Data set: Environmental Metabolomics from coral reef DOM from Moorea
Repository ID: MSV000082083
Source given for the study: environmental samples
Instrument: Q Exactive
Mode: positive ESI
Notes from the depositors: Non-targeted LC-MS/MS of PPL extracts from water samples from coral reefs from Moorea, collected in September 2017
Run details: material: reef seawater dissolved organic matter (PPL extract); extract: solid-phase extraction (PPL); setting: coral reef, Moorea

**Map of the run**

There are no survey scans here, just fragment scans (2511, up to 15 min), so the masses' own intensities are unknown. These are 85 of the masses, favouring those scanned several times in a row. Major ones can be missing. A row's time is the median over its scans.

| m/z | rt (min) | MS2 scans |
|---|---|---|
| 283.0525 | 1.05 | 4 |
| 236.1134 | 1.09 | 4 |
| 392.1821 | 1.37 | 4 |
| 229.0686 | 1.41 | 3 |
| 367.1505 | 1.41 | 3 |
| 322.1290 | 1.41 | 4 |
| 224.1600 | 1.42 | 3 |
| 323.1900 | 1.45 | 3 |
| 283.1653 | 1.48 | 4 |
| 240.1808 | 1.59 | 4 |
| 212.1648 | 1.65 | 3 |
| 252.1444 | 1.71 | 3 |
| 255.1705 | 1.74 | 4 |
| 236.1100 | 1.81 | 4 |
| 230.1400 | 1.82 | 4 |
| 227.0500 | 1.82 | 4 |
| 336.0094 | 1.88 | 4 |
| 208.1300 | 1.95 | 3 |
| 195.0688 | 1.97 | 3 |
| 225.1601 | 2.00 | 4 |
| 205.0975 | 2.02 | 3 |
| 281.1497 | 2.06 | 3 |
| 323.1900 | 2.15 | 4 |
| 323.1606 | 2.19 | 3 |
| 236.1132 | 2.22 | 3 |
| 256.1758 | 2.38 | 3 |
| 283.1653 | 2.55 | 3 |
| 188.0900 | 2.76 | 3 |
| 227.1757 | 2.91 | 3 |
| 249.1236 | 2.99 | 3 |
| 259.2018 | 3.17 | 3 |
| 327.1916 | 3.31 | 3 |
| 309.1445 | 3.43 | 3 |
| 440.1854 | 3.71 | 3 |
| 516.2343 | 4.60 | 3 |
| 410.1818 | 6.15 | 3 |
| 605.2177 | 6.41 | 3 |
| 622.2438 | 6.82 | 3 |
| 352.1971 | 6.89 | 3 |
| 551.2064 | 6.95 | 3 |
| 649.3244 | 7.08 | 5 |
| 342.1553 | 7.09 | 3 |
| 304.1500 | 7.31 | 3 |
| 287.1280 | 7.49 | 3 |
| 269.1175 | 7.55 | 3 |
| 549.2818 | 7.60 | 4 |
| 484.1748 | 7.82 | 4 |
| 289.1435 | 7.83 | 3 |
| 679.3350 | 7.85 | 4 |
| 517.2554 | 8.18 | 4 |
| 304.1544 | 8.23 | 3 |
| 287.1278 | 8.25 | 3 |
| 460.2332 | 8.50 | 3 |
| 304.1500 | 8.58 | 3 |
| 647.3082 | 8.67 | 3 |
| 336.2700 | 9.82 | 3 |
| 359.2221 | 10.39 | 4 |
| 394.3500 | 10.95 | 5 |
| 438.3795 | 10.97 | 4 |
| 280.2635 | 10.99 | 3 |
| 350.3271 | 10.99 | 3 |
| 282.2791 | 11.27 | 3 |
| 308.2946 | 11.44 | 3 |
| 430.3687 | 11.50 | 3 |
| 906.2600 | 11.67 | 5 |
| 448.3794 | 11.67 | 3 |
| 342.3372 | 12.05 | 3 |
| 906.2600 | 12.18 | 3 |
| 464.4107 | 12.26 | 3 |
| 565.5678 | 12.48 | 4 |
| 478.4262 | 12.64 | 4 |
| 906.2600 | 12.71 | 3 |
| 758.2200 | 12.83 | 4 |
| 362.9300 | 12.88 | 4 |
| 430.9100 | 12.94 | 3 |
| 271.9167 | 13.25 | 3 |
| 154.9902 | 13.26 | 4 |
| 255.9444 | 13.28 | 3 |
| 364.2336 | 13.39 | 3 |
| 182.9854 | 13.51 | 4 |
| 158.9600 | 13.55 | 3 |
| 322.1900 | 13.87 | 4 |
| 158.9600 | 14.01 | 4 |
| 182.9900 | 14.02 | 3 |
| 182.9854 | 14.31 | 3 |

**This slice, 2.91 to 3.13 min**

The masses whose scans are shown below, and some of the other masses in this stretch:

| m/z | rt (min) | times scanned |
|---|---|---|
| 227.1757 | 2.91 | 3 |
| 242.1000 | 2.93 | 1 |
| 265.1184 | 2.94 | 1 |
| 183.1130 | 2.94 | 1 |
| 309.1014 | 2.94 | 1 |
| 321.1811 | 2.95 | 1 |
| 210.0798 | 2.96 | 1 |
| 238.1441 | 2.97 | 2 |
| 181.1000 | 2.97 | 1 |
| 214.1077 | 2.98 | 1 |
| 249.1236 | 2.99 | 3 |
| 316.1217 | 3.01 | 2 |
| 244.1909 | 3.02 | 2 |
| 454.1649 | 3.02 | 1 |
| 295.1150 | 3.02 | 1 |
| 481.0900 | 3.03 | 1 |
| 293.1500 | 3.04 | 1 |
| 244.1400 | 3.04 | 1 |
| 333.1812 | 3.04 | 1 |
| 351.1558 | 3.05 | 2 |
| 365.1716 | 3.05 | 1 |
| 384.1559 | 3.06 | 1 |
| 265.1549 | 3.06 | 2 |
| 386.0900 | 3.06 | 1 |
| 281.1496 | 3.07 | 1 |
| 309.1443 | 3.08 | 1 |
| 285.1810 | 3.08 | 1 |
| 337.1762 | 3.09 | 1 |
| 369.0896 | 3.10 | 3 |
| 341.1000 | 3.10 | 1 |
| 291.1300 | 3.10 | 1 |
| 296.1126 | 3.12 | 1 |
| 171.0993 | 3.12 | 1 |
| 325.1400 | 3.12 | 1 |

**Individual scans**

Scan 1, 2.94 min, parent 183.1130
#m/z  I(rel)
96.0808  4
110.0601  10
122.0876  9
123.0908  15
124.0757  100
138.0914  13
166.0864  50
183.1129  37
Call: Ion formula C9H15N2O2+; adduct and structure open.
Peak assignments: 183.1129 precursor; 166.0864 C9H12NO2+ loss of NH3; 138.0914 C8H12NO+ loss of CH3NO; 124.0757 C7H10NO+ loss of C2H5NO; 110.0601 C6H8NO+ loss of C3H7NO; 96.0808 C6H10N+ loss of C3H5NO2

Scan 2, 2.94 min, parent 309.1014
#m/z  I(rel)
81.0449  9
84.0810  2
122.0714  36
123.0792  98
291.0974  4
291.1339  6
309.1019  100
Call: Ion formula probably C13H17N4O3S+.
Ranked candidates: cycotiamine, CC(=C1CCOC(=O)S1)N(C=O)Cc1cnc(C)nc1N as [M+H]+, p=0.30; Cc1ncc(C[n+]2csc(CCOC(=O)O)c2C)c(N)n1 as [M]+ (in silico), p=0.06; other, p=0.64
Peak assignments: 309.1019 precursor; 123.0792 C6H9N3+•; 122.0714 C6H8N3+; 81.0449 C4H5N2+

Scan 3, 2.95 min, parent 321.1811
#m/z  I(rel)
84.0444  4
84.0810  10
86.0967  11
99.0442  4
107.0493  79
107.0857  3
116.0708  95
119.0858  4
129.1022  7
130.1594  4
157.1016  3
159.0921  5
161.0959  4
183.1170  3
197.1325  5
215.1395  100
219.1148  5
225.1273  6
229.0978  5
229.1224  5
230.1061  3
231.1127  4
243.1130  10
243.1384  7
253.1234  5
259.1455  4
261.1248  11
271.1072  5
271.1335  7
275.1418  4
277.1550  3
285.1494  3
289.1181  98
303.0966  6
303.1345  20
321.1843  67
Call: Low-mass fragments fit 129.1022 C6H13N2O+, 116.0708 C5H10NO2+, 107.0493 C7H7O+, 86.0967 C5H12N+, 84.0810 C5H10N+.

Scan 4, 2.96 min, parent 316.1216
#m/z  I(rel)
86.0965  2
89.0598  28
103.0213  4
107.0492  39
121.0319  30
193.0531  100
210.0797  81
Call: C14H22NO5S+; most likely C14H21NO5S as [M+H]+. No structure assigned.
Peak assignments: 210.0797 C7H16NO4S+; 193.0531 C7H13O4S+; 121.0319 C4H9O2S+; 107.0492 C7H7O+; 89.0598 C4H9O2+

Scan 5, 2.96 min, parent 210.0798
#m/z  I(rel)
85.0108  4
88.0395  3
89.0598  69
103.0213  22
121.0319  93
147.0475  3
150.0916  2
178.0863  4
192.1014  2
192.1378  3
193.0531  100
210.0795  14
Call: Ion formula C7H16NO4S+; adduct and structure open. Class: Carboxylic acids and derivatives.
Peak assignments: 210.0795 precursor; 193.0531 C7H13O4S+ loss of NH3; 121.0319 C4H9O2S+ loss of C3H7NO2; 103.0213 C4H7OS+; 89.0598 C4H9O2+

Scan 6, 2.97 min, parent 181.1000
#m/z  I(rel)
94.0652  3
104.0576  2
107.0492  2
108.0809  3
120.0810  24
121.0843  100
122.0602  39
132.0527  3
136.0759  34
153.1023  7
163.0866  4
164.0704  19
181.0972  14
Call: Ion formula C9H13N2O2+; adduct and structure open.
Peak assignments: 181.0972 precursor; 164.0704 C9H10NO2+ loss of NH3; 153.1023 C8H13N2O+ loss of CO; 136.0759 C8H10NO+ loss of CH3NO; 122.0602 C7H8NO+ loss of C2H5NO; 120.0810 C8H10N+ loss of CH3NO2

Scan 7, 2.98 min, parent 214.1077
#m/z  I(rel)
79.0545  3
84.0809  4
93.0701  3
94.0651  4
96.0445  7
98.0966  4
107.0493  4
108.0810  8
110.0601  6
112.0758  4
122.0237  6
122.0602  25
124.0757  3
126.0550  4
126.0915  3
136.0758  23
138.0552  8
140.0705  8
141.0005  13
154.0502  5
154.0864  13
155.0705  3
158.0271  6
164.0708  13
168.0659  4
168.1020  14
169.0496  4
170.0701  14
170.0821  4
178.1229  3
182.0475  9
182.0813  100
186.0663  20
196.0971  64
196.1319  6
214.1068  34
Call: C10H16NO4+; most likely C10H15NO4 as [M+H]+. No structure assigned.
Peak assignments: 214.1068 precursor; 196.0971 C10H14NO3+ loss of H2O; 182.0813 C9H12NO3+ loss of CH4O; 168.1020 C9H14NO2+ loss of CH2O2; 164.0708 C9H10NO2+; 154.0864 C8H12NO2+ loss of C2H4O2; 154.0502 C7H8NO3+ loss of C3H8O; 140.0705 C7H10NO2+ loss of C3H6O2; 138.0552 C7H8NO2+ loss of C3H8O2; 136.0758 C8H10NO+ loss of C2H6O3; 122.0602 C7H8NO+ loss of C3H8O3; 110.0601 C6H8NO+; 108.0810 C7H10N+; 107.0493 C7H7O+; 96.0445 C5H6NO+; 94.0651 C6H8N+

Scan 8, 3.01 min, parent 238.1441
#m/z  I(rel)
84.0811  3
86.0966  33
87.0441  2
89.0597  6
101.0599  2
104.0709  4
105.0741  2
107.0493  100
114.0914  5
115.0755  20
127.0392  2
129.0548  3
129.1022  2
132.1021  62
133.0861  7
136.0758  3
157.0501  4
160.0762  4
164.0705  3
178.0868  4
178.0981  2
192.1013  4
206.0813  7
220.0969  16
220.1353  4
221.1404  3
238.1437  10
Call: C13H20NO3+; most likely C13H19NO3 as [M+H]+. No structure assigned. Class: Carboxylic acids and derivatives.
Peak assignments: 238.1437 precursor; 178.0868 C10H12NO2+ loss of C3H8O; 132.1021 C6H14NO2+; 115.0755 C6H11O2+; 114.0914 C6H12NO+; 107.0493 C7H7O+; 86.0966 C5H12N+

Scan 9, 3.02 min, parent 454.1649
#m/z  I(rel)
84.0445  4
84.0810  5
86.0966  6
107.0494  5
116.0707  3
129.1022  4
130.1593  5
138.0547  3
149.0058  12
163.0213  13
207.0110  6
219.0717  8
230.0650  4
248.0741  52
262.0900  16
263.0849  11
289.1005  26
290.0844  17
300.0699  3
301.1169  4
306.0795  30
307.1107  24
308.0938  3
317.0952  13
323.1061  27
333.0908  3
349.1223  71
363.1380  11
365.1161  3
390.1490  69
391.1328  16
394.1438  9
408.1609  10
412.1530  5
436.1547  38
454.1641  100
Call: Neutral losses: H2O to 436.1547, CH2O2 to 408.1609, C2H4O2 to 394.1438, CH2O2 + H2O to 390.1490. Ranked ion formulas (unconfirmed): C20H28N3O7S+, score 0.87. If right, neutral C20H27N3O7S, [M+H]+. Under C20H28N3O7S+: peaks explained: 436.1547 C20H26N3O6S+, 412.1530 C18H26N3O6S+, 408.1609 C19H26N3O5S+, 394.1438 C18H24N3O5S+, 391.1328 C19H23N2O5S+, 390.1490 C19H24N3O4S+, 365.1161 C17H21N2O5S+, 363.1380 C18H23N2O4S+, 349.1223 C17H21N2O4S+, 323.1061 C15H19N2O4S+, 317.0952 C16H17N2O3S+, 307.1107 C15H19N2O3S+, 306.0795 C15H16NO4S+, 290.0844 C15H16NO3S+, 289.1005 C15H17N2O2S+, 263.0849 C13H15N2O2S+, 262.0900 C14H16NO2S+, 248.0741 C13H14NO2S+, 207.0110 C10H7O3S+, 163.0213 C9H7OS+, 149.0058 C8H5OS+, 130.1593 C8H20N+, 129.1022 C6H13N2O+, 116.0707 C5H10NO2+, 107.0494 C7H7O+, 86.0966 C5H12N+, 84.0810 C5H10N+, 84.0445 C4H6NO+.

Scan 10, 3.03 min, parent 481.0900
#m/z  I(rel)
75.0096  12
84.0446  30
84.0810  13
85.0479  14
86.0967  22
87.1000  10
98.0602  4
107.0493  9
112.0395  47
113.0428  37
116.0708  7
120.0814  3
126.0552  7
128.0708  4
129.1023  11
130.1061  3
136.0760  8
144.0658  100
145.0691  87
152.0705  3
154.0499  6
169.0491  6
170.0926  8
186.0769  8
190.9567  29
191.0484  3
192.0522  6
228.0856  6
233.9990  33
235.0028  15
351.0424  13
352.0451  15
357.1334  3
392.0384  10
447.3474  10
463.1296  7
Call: Low-mass fragments fit 170.0926 C7H12N3O2+, 154.0499 C7H8NO3+, 144.0658 C6H10NO3+, 136.0760 C8H10NO+, 129.1023 C6H13N2O+, 126.0552 C6H8NO2+, 116.0708 C5H10NO2+, 112.0395 C5H6NO2+, 107.0493 C7H7O+, 86.0967 C5H12N+, 84.0810 C5H10N+, 84.0446 C4H6NO+. Possible markers: 86.0967 (leucine or isoleucine immonium), 84.0446 (glutamate or glutamine fragment).

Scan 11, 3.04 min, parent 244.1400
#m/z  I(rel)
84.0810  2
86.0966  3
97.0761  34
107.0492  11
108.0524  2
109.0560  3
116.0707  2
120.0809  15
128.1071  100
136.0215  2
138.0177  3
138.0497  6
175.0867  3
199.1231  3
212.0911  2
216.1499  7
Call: Low-mass fragments fit 97.0761 C5H9N2+. Ranked ion formulas (unconfirmed): C9H18N5O3+, score 0.13.

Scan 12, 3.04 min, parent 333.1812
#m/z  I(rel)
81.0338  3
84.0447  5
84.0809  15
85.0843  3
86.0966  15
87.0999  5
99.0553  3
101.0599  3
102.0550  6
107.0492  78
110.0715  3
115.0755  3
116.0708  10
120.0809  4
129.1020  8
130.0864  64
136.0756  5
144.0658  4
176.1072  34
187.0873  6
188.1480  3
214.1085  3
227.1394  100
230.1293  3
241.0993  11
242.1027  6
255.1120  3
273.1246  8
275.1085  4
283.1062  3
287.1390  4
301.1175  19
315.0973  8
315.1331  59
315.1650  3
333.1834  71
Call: Low-mass fragments fit 136.0756 C8H10NO+, 130.0864 C6H12NO2+, 129.1020 C6H13N2O+, 116.0708 C5H10NO2+, 107.0492 C7H7O+, 102.0550 C4H8NO2+, 86.0966 C5H12N+, 84.0809 C5H10N+, 84.0447 C4H6NO+. Possible markers: 86.0966 (leucine or isoleucine immonium). Ranked ion formulas (unconfirmed): C18H25N2O4+, score 0.27.

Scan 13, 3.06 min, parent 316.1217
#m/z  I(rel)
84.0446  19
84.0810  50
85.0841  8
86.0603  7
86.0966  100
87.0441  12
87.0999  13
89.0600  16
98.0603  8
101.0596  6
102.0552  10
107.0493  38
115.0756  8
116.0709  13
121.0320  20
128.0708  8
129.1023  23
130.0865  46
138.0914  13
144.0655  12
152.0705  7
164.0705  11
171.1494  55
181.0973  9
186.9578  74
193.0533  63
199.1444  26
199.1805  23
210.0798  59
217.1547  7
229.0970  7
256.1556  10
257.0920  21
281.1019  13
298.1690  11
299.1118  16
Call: Ion formula probably C14H22NO5S+.
Peak assignments: 256.1556 C13H22NO4+ loss of COS; 210.0798 C7H16NO4S+; 193.0533 C7H13O4S+; 164.0705 C9H10NO2+; 152.0705 C8H10NO2+; 144.0655 C6H10NO3+; 138.0914 C8H12NO+; 130.0865 C6H12NO2+; 128.0708 C6H10NO2+; 121.0320 C4H9O2S+; 116.0709 C5H10NO2+; 115.0756 C6H11O2+; 107.0493 C7H7O+; 102.0552 C4H8NO2+; 101.0596 C5H9O2+; 98.0603 C5H8NO+; 89.0600 C4H9O2+; 87.0441 C4H7O2+; 86.0966 C5H12N+; 86.0603 C4H8NO+; 84.0810 C5H10N+; 84.0446 C4H6NO+

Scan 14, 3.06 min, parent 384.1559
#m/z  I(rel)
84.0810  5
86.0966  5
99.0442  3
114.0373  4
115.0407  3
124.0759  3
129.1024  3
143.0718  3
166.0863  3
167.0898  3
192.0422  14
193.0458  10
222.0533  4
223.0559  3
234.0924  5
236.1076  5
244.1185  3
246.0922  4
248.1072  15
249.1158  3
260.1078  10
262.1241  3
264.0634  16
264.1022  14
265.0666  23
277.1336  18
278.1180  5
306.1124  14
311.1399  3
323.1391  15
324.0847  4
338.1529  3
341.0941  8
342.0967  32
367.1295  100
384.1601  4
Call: Neutral losses: NH3 to 367.1295. Low-mass fragments fit 84.0810 C5H10N+.

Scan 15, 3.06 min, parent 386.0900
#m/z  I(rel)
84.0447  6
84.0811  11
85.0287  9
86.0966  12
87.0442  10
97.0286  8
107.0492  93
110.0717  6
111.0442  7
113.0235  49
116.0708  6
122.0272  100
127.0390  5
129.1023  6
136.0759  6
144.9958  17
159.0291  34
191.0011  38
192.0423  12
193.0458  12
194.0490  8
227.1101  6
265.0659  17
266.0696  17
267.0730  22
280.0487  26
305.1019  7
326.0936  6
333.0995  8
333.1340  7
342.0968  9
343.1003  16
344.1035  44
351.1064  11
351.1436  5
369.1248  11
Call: Low-mass fragments fit 159.0291 C6H7O5+, 136.0759 C8H10NO+, 129.1023 C6H13N2O+, 127.0390 C6H7O3+, 116.0708 C5H10NO2+, 113.0235 C5H5O3+, 111.0442 C6H7O2+, 110.0717 C5H8N3+, 107.0492 C7H7O+, 97.0286 C5H5O2+, 87.0442 C4H7O2+, 86.0966 C5H12N+, 85.0287 C4H5O2+, 84.0811 C5H10N+, 84.0447 C4H6NO+.

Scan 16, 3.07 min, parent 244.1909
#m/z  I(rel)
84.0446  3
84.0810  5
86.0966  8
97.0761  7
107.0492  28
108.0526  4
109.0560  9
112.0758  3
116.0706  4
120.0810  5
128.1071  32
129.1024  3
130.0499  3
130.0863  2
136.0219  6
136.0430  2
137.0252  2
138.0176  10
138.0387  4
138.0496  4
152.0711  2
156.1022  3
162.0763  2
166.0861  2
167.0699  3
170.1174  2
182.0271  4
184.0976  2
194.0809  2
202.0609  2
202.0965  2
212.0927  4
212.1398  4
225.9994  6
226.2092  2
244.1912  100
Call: Ion formula probably C13H26NO3+. The call may need more than this one scan.
Peak assignments: 244.1912 precursor; 170.1174 C9H16NO2+ loss of C4H10O; 156.1022 C8H14NO2+ loss of C5H12O; 107.0492 C7H7O+

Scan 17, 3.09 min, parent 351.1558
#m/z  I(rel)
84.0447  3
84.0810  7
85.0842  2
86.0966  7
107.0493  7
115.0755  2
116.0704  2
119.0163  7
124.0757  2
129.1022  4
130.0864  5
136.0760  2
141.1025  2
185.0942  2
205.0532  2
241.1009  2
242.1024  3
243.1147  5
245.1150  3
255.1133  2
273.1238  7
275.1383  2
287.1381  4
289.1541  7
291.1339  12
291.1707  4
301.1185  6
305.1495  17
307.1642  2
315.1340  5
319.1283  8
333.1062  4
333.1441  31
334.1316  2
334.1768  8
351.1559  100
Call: Ion formula probably C17H23N2O6+. A better scan would help confirm this.
Peak assignments: 351.1559 precursor; 333.1441 C17H21N2O5+ loss of H2O; 319.1283 C16H19N2O5+ loss of CH4O; 315.1340 C17H19N2O4+ loss of 2 H2O; 305.1495 C16H21N2O4+ loss of CH2O2; 301.1185 C16H17N2O4+; 291.1339 C15H19N2O4+ loss of C2H4O2; 289.1541 C16H21N2O3+ loss of CH2O3; 273.1238 C15H17N2O3+ loss of C2H6O3; 255.1133 C15H15N2O2+; 242.1024 C11H16NO5+; 141.1025 C7H13N2O+; 136.0760 C8H10NO+; 130.0864 C6H12NO2+; 129.1022 C6H13N2O+; 124.0757 C7H10NO+; 116.0704 C5H10NO2+; 115.0755 C6H11O2+; 107.0493 C7H7O+; 86.0966 C5H12N+; 84.0810 C5H10N+; 84.0447 C4H6NO+

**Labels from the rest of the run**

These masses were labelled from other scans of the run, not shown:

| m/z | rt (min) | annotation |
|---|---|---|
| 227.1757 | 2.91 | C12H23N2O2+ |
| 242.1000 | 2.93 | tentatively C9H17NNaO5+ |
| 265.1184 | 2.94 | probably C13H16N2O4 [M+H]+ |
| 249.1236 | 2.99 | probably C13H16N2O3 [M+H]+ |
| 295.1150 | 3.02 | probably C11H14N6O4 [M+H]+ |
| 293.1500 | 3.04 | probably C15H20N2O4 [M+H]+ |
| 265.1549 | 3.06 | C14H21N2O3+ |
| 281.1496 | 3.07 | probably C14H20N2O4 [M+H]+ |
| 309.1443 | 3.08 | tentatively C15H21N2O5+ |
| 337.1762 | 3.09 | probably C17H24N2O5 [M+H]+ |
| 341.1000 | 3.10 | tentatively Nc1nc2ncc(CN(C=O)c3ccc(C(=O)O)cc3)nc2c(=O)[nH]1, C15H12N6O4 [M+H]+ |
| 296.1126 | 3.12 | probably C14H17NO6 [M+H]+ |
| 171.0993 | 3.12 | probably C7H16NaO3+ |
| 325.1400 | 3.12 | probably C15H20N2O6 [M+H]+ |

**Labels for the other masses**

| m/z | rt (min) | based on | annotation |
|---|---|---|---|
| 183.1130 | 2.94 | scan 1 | C9H15N2O2+ |
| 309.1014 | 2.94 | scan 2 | tentatively C13H17N4O3S+ |
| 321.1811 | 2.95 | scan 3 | unknown |
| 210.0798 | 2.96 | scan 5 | C7H16NO4S+ |
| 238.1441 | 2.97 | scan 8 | probably C13H19NO3 [M+H]+ |
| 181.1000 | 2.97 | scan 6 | C9H13N2O2+ |
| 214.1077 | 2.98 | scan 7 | probably C10H15NO4 [M+H]+ |
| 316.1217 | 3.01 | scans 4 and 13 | probably C14H21NO5S [M+H]+ |
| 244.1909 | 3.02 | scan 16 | tentatively C13H26NO3+ |
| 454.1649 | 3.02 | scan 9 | unknown |
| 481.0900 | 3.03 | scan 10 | unknown |
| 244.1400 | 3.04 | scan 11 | unknown |
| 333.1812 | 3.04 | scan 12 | unknown |
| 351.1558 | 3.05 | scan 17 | tentatively C17H23N2O6+ |
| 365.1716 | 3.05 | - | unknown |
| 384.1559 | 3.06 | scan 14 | unknown |
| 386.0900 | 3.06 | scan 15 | unknown |
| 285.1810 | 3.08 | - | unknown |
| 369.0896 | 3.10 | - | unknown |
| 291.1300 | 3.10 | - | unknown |